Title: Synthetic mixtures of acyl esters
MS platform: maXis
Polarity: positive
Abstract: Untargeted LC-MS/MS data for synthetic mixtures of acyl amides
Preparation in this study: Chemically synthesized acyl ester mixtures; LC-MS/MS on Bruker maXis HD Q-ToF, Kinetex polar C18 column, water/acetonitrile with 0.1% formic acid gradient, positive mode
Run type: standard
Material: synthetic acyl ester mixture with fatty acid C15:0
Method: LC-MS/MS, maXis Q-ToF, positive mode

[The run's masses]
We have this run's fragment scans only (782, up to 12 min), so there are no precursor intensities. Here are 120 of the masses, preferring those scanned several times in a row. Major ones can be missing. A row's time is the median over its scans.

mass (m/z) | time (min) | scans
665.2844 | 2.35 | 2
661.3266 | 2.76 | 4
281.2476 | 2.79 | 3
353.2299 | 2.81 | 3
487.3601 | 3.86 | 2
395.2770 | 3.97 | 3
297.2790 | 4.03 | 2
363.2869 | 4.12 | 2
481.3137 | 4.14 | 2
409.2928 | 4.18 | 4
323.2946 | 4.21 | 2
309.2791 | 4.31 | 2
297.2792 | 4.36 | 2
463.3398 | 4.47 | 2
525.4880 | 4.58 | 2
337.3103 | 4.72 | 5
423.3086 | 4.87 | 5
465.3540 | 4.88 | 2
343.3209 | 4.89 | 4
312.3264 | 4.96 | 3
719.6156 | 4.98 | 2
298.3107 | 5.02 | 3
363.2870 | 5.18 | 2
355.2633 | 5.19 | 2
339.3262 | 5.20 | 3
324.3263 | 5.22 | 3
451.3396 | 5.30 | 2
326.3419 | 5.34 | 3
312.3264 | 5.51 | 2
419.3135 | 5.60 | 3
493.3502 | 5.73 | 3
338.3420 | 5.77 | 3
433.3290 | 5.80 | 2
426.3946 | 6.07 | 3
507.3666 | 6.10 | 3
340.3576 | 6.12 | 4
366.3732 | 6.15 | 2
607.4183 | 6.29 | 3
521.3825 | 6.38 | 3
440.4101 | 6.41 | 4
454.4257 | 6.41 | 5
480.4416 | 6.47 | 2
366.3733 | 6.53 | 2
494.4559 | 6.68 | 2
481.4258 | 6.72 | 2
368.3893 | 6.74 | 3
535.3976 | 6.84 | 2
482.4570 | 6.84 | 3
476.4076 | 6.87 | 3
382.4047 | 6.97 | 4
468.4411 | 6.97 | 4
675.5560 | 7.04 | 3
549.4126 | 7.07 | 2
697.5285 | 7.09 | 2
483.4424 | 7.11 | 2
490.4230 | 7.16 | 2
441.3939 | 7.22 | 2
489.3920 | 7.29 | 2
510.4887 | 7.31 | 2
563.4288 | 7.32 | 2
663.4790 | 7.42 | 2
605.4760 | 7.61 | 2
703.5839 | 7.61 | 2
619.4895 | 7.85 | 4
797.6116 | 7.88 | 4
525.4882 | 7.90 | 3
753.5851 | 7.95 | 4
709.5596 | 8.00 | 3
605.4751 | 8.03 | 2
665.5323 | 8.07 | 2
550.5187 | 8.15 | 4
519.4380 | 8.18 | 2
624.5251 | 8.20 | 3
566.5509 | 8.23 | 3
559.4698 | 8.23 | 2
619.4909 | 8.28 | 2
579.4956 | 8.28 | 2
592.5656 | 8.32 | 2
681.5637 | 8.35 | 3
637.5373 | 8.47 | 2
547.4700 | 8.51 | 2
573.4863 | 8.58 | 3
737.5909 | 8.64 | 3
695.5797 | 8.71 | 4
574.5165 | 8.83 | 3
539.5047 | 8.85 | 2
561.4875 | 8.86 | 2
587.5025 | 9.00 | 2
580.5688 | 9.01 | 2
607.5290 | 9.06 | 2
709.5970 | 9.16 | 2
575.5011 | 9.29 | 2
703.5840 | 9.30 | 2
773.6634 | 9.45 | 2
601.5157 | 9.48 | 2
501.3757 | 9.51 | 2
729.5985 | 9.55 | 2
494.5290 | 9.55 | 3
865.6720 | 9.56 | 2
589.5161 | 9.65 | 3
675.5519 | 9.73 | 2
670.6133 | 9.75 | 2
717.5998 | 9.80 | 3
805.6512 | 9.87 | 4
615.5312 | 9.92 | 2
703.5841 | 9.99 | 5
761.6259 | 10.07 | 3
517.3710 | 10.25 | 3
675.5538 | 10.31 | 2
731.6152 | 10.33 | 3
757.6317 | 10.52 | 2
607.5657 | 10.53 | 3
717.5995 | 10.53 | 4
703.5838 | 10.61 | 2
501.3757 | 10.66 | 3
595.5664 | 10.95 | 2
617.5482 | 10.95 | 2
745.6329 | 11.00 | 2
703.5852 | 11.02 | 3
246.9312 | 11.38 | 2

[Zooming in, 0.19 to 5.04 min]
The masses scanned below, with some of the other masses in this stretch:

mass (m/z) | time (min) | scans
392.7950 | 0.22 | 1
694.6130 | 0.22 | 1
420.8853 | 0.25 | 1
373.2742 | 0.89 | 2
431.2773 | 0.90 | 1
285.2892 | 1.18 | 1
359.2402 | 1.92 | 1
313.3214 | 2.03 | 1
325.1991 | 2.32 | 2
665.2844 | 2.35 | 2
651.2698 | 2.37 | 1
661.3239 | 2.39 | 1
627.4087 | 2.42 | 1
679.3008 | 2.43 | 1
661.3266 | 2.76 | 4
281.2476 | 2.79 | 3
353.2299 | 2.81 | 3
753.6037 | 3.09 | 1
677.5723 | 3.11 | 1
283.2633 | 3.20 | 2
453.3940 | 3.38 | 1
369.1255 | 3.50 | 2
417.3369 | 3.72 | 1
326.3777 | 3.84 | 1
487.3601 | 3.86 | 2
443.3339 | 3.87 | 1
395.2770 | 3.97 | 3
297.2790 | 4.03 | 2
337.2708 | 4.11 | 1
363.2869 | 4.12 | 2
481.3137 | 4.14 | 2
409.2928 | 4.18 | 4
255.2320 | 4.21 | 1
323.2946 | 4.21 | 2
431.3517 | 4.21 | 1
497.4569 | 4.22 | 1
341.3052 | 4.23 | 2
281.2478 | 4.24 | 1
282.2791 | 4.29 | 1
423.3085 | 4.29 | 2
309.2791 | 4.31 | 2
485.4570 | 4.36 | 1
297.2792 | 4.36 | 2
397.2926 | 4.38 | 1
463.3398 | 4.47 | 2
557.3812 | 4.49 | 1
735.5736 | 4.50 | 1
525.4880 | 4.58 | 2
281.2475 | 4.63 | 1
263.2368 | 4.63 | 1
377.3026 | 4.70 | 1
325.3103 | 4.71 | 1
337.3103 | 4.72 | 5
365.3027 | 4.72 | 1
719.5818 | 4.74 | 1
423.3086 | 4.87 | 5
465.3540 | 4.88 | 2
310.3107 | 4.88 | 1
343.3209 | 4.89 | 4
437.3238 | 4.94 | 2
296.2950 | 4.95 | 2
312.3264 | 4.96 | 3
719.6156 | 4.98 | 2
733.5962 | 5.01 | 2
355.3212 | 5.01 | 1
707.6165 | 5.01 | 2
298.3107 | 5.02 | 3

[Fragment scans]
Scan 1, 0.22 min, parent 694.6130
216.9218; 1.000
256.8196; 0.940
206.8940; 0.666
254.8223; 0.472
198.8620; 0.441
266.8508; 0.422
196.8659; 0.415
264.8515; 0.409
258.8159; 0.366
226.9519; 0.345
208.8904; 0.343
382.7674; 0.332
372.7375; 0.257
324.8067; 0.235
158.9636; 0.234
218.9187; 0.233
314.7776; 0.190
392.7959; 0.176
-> Likely inorganic or metal-containing ion. Confidence 0.80.

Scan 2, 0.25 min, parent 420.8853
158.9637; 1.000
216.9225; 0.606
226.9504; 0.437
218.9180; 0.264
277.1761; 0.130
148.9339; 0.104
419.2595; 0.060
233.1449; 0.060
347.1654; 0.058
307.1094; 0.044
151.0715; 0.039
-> Likely inorganic or metal-containing ion. Confidence 0.80.

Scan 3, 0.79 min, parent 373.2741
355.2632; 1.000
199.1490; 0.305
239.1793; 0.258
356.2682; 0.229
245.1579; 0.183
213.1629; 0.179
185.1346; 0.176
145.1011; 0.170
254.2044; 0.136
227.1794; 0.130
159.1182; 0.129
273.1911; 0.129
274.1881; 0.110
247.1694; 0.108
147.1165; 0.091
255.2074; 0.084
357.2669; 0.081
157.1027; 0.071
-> Ion C24H37O3+, likely [M+H]+ of C24H36O3; structure open. Confidence 0.94.
Assigned peaks:
355.2632 C24H35O2+ (loss of H2O)
247.1694 C16H23O2+
239.1793 C18H23+
227.1794 C17H23+
213.1629 C16H21+
199.1490 C15H19+
147.1165 C11H15+
145.1011 C11H13+

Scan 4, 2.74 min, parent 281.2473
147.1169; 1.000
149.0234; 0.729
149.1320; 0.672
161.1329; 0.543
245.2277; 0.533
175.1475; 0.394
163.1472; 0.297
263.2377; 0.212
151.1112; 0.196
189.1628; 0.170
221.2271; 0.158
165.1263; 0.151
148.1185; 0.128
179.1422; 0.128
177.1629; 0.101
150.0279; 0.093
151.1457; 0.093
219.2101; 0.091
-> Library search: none. Formula: undetermined. Neutral losses: C2H4O2 to 221.2271. Fragments with one fitting formula: 163.1472 C12H19+, 149.1320 C11H17+.

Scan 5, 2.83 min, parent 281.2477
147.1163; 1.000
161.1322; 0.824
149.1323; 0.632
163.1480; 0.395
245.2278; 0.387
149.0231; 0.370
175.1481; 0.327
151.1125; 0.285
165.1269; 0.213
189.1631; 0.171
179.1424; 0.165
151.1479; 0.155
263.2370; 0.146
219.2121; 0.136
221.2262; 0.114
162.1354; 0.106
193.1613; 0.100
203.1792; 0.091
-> Ion C18H33O2+, likely [M+H]+ of C18H32O2; structure open. Confidence 0.91.
Assigned peaks:
263.2370 C18H31O+ (loss of H2O)
221.2262 C16H29+ (loss of C2H4O2)
203.1792 C15H23+
179.1424 C12H19O+
165.1269 C11H17O+
163.1480 C12H19+
151.1479 C11H19+
151.1125 C10H15O+
149.1323 C11H17+
147.1163 C11H15+

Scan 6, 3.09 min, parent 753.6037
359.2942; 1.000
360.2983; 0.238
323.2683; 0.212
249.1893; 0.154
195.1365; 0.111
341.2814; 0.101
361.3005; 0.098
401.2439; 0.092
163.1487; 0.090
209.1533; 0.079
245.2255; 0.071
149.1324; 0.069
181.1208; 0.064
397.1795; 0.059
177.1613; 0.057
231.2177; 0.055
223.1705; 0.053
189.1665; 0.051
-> Composition C48H81O6+; not identified further. A better scan would help confirm this. Confidence 0.97.
Assigned peaks:
359.2942 C24H39O2+
245.2255 C18H29+
209.1533 C13H21O2+
163.1487 C12H19+
149.1324 C11H17+

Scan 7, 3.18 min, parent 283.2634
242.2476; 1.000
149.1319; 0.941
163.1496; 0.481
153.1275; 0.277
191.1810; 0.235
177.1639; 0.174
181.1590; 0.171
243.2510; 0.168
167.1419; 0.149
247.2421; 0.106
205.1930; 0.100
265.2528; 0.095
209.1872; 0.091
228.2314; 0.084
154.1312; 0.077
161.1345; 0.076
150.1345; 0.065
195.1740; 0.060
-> Ion C18H35O2+, likely [M+H]+ of C18H34O2; structure open. Some main peaks are unassigned, so the spectrum may be mixed.

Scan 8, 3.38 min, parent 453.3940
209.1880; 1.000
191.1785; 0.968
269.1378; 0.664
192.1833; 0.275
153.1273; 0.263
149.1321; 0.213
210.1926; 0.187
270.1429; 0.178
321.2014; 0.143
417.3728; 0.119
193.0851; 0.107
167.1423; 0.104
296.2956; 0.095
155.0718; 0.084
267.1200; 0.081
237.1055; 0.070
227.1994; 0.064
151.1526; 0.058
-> Composition C28H53O4+; not identified further.

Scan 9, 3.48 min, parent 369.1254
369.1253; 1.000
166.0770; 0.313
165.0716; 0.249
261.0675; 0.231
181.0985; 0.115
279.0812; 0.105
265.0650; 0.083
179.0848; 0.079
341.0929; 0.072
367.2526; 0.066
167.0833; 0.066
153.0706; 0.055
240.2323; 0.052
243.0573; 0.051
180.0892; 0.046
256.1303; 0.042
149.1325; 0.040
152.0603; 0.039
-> Ion C21H22O4P+, likely [M+H]+ of C21H21O4P; structure open. Confidence 0.92. Likely class: Organic phosphoric acids and derivatives.
Assigned peaks:
369.1253 C21H22O4P+ (precursor)
341.0929 C19H18O4P+ (loss of C2H4)
279.0812 C21H11O+
261.0675 C14H14O3P+
179.0848 C14H11+
166.0770 C13H10+•
153.0706 C12H9+
149.1325 C11H17+

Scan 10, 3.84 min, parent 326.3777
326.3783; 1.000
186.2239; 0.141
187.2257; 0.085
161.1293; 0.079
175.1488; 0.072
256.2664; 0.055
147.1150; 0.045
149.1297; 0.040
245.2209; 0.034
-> Ion formula probably C22H48N+.

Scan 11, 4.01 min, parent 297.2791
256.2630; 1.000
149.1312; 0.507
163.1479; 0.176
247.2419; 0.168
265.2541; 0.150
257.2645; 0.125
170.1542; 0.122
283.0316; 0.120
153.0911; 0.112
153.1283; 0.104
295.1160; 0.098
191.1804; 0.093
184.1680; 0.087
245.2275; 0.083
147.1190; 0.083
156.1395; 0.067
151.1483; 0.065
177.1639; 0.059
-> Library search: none. Formula: undetermined. Fragments with one fitting formula: 151.1483 C11H19+.

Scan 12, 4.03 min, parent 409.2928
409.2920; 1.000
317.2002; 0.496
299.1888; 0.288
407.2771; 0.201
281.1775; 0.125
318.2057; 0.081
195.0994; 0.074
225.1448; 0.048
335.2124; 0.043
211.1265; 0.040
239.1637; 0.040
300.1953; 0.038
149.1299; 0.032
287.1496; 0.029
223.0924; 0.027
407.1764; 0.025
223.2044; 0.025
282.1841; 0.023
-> Ion formula probably C22H42NaO5+. This ion alone may not settle the call.

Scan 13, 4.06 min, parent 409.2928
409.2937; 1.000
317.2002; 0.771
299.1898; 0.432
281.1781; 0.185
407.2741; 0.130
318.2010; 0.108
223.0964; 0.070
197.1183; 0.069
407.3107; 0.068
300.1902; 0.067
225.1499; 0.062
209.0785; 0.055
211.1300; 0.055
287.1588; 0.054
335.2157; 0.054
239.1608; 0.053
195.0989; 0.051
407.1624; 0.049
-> Ion formula probably C22H42NaO5+. This ion alone may not settle the call. Some main peaks are unassigned, so the spectrum may be mixed.

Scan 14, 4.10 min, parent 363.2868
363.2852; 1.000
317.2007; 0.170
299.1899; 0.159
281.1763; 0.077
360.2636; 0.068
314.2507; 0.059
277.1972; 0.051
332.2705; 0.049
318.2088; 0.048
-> Composition C21H40NaO3+; not identified further. This ion alone may not settle the call.

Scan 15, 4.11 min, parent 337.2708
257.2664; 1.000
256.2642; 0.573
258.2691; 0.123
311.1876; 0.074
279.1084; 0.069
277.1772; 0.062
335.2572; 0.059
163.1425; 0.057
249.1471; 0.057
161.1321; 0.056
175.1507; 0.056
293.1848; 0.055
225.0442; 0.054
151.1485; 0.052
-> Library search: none. Formula: undetermined.

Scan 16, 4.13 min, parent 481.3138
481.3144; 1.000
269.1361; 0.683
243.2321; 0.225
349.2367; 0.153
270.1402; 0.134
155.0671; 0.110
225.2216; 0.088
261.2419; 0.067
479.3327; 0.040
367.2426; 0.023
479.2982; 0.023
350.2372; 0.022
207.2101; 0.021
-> Ion formula probably C25H46NaO7+. Confidence 0.74.
Assigned peaks:
481.3144 C25H46NaO7+ (precursor)
269.1361 C12H22NaO5+
261.2419 C15H33O3+
243.2321 C15H31O2+
225.2216 C15H29O+
155.0671 C6H12NaO3+

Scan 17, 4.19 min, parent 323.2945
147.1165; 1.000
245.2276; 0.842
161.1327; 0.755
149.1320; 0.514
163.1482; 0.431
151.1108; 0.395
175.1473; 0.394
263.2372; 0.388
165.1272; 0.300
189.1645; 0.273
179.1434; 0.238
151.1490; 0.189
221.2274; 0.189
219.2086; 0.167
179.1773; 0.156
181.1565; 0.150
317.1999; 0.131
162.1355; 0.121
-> Tentatively the lipid FA 18:2 ester of isopropanol (C21H38O2, [M+H]+). Confidence 0.63.
Assigned peaks:
263.2372 C18H31O+ (loss of C3H8O)
221.2274 C16H29+
179.1434 C12H19O+
175.1473 C13H19+
165.1272 C11H17O+
163.1482 C12H19+
161.1327 C12H17+
151.1490 C11H19+
151.1108 C10H15O+
149.1320 C11H17+
147.1165 C11H15+

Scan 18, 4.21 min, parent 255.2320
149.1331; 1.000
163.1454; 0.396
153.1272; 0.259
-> Composition C16H31O2+; not identified further. Some main peaks are unassigned, so the spectrum may be mixed.

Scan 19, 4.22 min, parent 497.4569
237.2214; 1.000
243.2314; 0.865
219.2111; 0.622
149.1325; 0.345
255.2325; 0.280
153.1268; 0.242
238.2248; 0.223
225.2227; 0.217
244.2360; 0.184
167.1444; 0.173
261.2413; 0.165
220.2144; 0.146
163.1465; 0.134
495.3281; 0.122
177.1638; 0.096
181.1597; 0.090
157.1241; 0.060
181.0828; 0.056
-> [M+H]+ of C31H60O4. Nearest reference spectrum 3-hydroxy palmitic acid-C15:0, CCCCCCCCCCCCCCC(=O)OC(CCCCCCCCCCCCC)CC(=O)O; the fit is partial, so an isomer is as likely. Chain, branch and double-bond positions are not determined.
Assigned peaks:
261.2413 C15H33O3+
255.2325 C16H31O2+
243.2314 C15H31O2+
237.2214 C16H29O+
219.2111 C16H27+
177.1638 C13H21+
153.1268 C10H17O+
149.1325 C11H17+

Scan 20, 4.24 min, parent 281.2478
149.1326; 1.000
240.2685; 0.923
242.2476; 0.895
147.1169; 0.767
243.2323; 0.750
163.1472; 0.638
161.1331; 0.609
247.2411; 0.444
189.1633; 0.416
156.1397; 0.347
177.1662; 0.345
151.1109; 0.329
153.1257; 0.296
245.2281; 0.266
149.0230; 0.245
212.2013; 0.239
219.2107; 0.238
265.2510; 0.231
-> Composition C18H33O2+; not identified further. Some main peaks are unassigned, so the spectrum may be mixed.

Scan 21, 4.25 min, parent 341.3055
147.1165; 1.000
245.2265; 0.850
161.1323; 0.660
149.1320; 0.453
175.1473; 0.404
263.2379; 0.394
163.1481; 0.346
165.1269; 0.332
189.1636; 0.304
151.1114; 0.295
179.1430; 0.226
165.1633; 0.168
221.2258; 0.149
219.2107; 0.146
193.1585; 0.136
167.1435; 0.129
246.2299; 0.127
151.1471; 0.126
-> Ion C21H41O3+, likely [M+H]+ of C21H40O3; structure open. Confidence 1.00. Likely class: Fatty Acyls.
Assigned peaks:
263.2379 C18H31O+
245.2265 C18H29+
221.2258 C16H29+
179.1430 C12H19O+
175.1473 C13H19+
167.1435 C11H19O+
165.1633 C12H21+
165.1269 C11H17O+
163.1481 C12H19+
161.1323 C12H17+
151.1471 C11H19+
151.1114 C10H15O+
149.1320 C11H17+
147.1165 C11H15+
Ranked candidates for C21H40O3 [M+H]+:
12-propan-2-yloxyoctadec-9-enoic acid, CCCCCCC(CC=CCCCCCCCC(=O)O)OC(C)C (0.07)
other (0.93)

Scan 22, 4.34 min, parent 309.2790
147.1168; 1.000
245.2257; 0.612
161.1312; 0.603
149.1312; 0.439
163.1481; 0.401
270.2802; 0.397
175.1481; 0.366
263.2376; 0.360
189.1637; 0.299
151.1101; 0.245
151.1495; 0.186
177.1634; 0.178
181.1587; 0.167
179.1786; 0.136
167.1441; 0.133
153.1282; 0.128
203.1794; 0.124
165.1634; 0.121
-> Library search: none. Formula: undetermined. Neutral losses: C2H6O to 263.2376. Fragments with one fitting formula: 165.1634 C12H21+, 163.1481 C12H19+.

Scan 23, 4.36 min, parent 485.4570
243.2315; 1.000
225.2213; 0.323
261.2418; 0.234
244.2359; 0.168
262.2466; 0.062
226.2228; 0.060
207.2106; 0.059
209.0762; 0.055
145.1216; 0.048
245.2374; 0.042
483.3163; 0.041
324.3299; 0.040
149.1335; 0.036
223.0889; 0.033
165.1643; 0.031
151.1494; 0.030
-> Possibly a dimer of the ion at 243.2315. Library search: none. Formula candidates: C30H61O4+, score 0.84. If right, neutral C30H60O4, [M+H]+. Assuming C30H61O4+: fragment formulas: 261.2418 C15H33O3+, 243.2315 C15H31O2+, 225.2213 C15H29O+, 207.2106 C15H27+, 145.1216 C8H17O2+.

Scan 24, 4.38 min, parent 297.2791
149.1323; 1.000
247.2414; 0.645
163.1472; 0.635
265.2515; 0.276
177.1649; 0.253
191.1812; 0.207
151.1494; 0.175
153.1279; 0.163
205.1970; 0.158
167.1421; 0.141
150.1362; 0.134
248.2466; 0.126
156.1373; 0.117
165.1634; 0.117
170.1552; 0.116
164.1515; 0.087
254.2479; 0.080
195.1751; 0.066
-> Ion C19H37O2+, likely [M+H]+ of C19H36O2; structure open. Confidence 0.94.
Assigned peaks:
265.2515 C18H33O+ (loss of CH4O)
247.2414 C18H31+
195.1751 C13H23O+
167.1421 C11H19O+
165.1634 C12H21+
163.1472 C12H19+
153.1279 C10H17O+
149.1323 C11H17+

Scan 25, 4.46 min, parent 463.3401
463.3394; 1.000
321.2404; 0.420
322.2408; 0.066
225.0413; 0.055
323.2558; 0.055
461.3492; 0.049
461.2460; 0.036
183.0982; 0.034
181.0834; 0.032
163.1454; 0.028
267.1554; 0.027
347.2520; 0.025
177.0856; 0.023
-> Ion formula probably C28H47O5+. A better scan would help confirm this.

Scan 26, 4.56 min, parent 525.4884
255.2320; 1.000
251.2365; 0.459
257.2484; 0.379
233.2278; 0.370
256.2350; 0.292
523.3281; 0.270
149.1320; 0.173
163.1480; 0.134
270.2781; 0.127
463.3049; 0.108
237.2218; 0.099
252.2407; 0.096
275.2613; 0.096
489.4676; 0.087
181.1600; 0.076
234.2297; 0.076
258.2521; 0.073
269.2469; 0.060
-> Composition C33H65O4+; not identified further. Confidence 0.99. Likely class: Fatty Acyls.
Assigned peaks:
489.4676 C33H61O2+ (loss of 2 H2O)
269.2469 C17H33O2+
257.2484 C16H33O2+
255.2320 C16H31O2+
251.2365 C17H31O+
237.2218 C16H29O+
163.1480 C12H19+
149.1320 C11H17+

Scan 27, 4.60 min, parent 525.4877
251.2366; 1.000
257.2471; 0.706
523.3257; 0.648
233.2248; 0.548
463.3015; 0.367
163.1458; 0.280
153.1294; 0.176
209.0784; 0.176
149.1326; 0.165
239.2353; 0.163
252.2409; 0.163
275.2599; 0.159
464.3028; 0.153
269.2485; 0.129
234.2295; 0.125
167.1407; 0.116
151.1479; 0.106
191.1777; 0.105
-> Composition C33H65O4+; not identified further.

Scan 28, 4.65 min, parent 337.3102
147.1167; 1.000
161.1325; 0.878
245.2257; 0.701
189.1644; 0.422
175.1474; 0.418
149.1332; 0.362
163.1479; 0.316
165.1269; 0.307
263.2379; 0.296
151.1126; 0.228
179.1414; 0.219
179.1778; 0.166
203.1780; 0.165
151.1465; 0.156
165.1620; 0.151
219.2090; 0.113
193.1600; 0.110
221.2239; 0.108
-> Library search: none. Formula candidates: C22H41O2+, score 0.72. Assuming C22H41O2+: fragments: 263.2379 C18H31O+, 175.1474 C13H19+, 165.1269 C11H17O+, 163.1479 C12H19+, 161.1325 C12H17+, 151.1126 C10H15O+, 149.1332 C11H17+, 147.1167 C11H15+.

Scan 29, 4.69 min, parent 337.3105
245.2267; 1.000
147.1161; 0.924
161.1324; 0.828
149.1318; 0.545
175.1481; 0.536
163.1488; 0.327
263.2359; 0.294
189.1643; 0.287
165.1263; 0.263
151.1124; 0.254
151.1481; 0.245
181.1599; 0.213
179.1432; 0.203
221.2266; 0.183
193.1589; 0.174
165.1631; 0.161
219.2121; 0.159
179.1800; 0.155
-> Ion C22H41O2+, likely [M+H]+ of C22H40O2; structure open. Confidence 0.96.
Assigned peaks:
263.2359 C18H31O+ (loss of C4H10O)
221.2266 C16H29+
193.1589 C13H21O+
179.1800 C13H23+
179.1432 C12H19O+
175.1481 C13H19+
165.1631 C12H21+
165.1263 C11H17O+
163.1488 C12H19+
161.1324 C12H17+
151.1481 C11H19+
151.1124 C10H15O+
149.1318 C11H17+
147.1161 C11H15+

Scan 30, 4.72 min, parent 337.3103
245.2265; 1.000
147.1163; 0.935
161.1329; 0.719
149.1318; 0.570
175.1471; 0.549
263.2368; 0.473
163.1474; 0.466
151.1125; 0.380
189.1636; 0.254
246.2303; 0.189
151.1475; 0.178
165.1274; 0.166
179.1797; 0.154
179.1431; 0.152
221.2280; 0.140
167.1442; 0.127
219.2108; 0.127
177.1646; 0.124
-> Ion C22H41O2+, likely [M+H]+ of C22H40O2; structure open. Confidence 0.97. Likely class: Fatty Acyls.
Assigned peaks:
263.2368 C18H31O+ (loss of C4H10O)
219.2108 C16H27+
179.1797 C13H23+
179.1431 C12H19O+
177.1646 C13H21+
175.1471 C13H19+
165.1274 C11H17O+
163.1474 C12H19+
161.1329 C12H17+
151.1475 C11H19+
151.1125 C10H15O+
149.1318 C11H17+
147.1163 C11H15+

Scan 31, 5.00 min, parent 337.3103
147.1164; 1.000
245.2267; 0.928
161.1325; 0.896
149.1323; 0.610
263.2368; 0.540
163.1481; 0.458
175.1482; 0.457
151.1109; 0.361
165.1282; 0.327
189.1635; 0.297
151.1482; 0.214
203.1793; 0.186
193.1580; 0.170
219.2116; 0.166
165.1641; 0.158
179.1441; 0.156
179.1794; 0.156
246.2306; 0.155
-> Ion C22H41O2+, likely [M+H]+ of C22H40O2; structure open. Confidence 0.97.
Assigned peaks:
263.2368 C18H31O+ (loss of C4H10O)
219.2116 C16H27+
193.1580 C13H21O+
179.1794 C13H23+
175.1482 C13H19+
165.1641 C12H21+
165.1282 C11H17O+
163.1481 C12H19+
161.1325 C12H17+
151.1482 C11H19+
151.1109 C10H15O+
149.1323 C11H17+
147.1164 C11H15+

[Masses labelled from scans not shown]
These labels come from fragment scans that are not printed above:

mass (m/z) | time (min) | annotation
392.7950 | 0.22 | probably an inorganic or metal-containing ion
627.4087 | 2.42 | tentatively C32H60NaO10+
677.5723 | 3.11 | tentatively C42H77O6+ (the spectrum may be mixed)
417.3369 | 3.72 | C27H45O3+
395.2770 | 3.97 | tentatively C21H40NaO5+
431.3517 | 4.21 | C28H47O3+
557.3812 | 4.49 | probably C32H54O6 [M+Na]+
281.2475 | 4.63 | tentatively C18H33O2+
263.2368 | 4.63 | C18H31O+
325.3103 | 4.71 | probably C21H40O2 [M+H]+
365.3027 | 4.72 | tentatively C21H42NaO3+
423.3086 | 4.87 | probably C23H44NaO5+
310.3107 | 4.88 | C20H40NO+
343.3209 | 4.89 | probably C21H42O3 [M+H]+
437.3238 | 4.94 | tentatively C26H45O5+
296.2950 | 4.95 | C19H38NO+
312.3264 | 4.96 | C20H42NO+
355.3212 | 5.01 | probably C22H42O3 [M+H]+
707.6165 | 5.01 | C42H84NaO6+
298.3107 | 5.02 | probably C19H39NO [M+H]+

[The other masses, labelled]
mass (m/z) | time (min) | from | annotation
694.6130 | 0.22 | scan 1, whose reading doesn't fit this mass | unknown
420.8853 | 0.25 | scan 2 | probably an inorganic or metal-containing ion
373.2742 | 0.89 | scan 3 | probably C24H36O3 [M+H]+
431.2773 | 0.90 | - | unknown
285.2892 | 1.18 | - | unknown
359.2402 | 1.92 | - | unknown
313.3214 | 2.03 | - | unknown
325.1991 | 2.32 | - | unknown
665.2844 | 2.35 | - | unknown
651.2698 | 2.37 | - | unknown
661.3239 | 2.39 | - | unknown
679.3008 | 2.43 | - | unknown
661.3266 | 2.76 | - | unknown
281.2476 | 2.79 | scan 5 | probably C18H32O2 [M+H]+
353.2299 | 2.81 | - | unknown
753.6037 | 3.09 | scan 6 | probably C48H81O6+
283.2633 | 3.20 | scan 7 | probably C18H34O2 [M+H]+ (the spectrum may be mixed)
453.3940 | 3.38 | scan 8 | probably C28H53O4+
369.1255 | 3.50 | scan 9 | probably C21H21O4P [M+H]+
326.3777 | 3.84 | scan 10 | tentatively C22H48N+
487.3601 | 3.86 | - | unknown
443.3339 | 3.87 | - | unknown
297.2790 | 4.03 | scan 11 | unknown
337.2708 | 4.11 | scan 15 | unknown
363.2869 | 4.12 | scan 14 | probably C21H40NaO3+
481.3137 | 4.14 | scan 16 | tentatively C25H46NaO7+
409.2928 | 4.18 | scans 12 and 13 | tentatively C22H42NaO5+
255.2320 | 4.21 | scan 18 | probably C16H31O2+ (the spectrum may be mixed)
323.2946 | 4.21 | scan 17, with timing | tentatively FA 18:2 ester of isopropanol, C21H38O2 [M+H]+, though it may just be [M+H-H2O]+ of the molecule that gives 341.3052 (C21H40O3)
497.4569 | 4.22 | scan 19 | tentatively 3-hydroxy palmitic acid-C15:0 or an isomer, C31H60O4 [M+H]+
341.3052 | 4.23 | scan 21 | probably C21H40O3 [M+H]+
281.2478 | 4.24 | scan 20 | probably C18H33O2+ (the spectrum may be mixed)
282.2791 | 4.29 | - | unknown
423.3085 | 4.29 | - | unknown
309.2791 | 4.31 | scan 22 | unknown
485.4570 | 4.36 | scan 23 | unknown
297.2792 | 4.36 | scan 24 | probably C19H36O2 [M+H]+
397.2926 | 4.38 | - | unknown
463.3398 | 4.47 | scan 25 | tentatively C28H47O5+
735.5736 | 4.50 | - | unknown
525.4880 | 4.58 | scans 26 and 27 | C33H65O4+
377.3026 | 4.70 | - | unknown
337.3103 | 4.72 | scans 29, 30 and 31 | probably C22H40O2 [M+H]+
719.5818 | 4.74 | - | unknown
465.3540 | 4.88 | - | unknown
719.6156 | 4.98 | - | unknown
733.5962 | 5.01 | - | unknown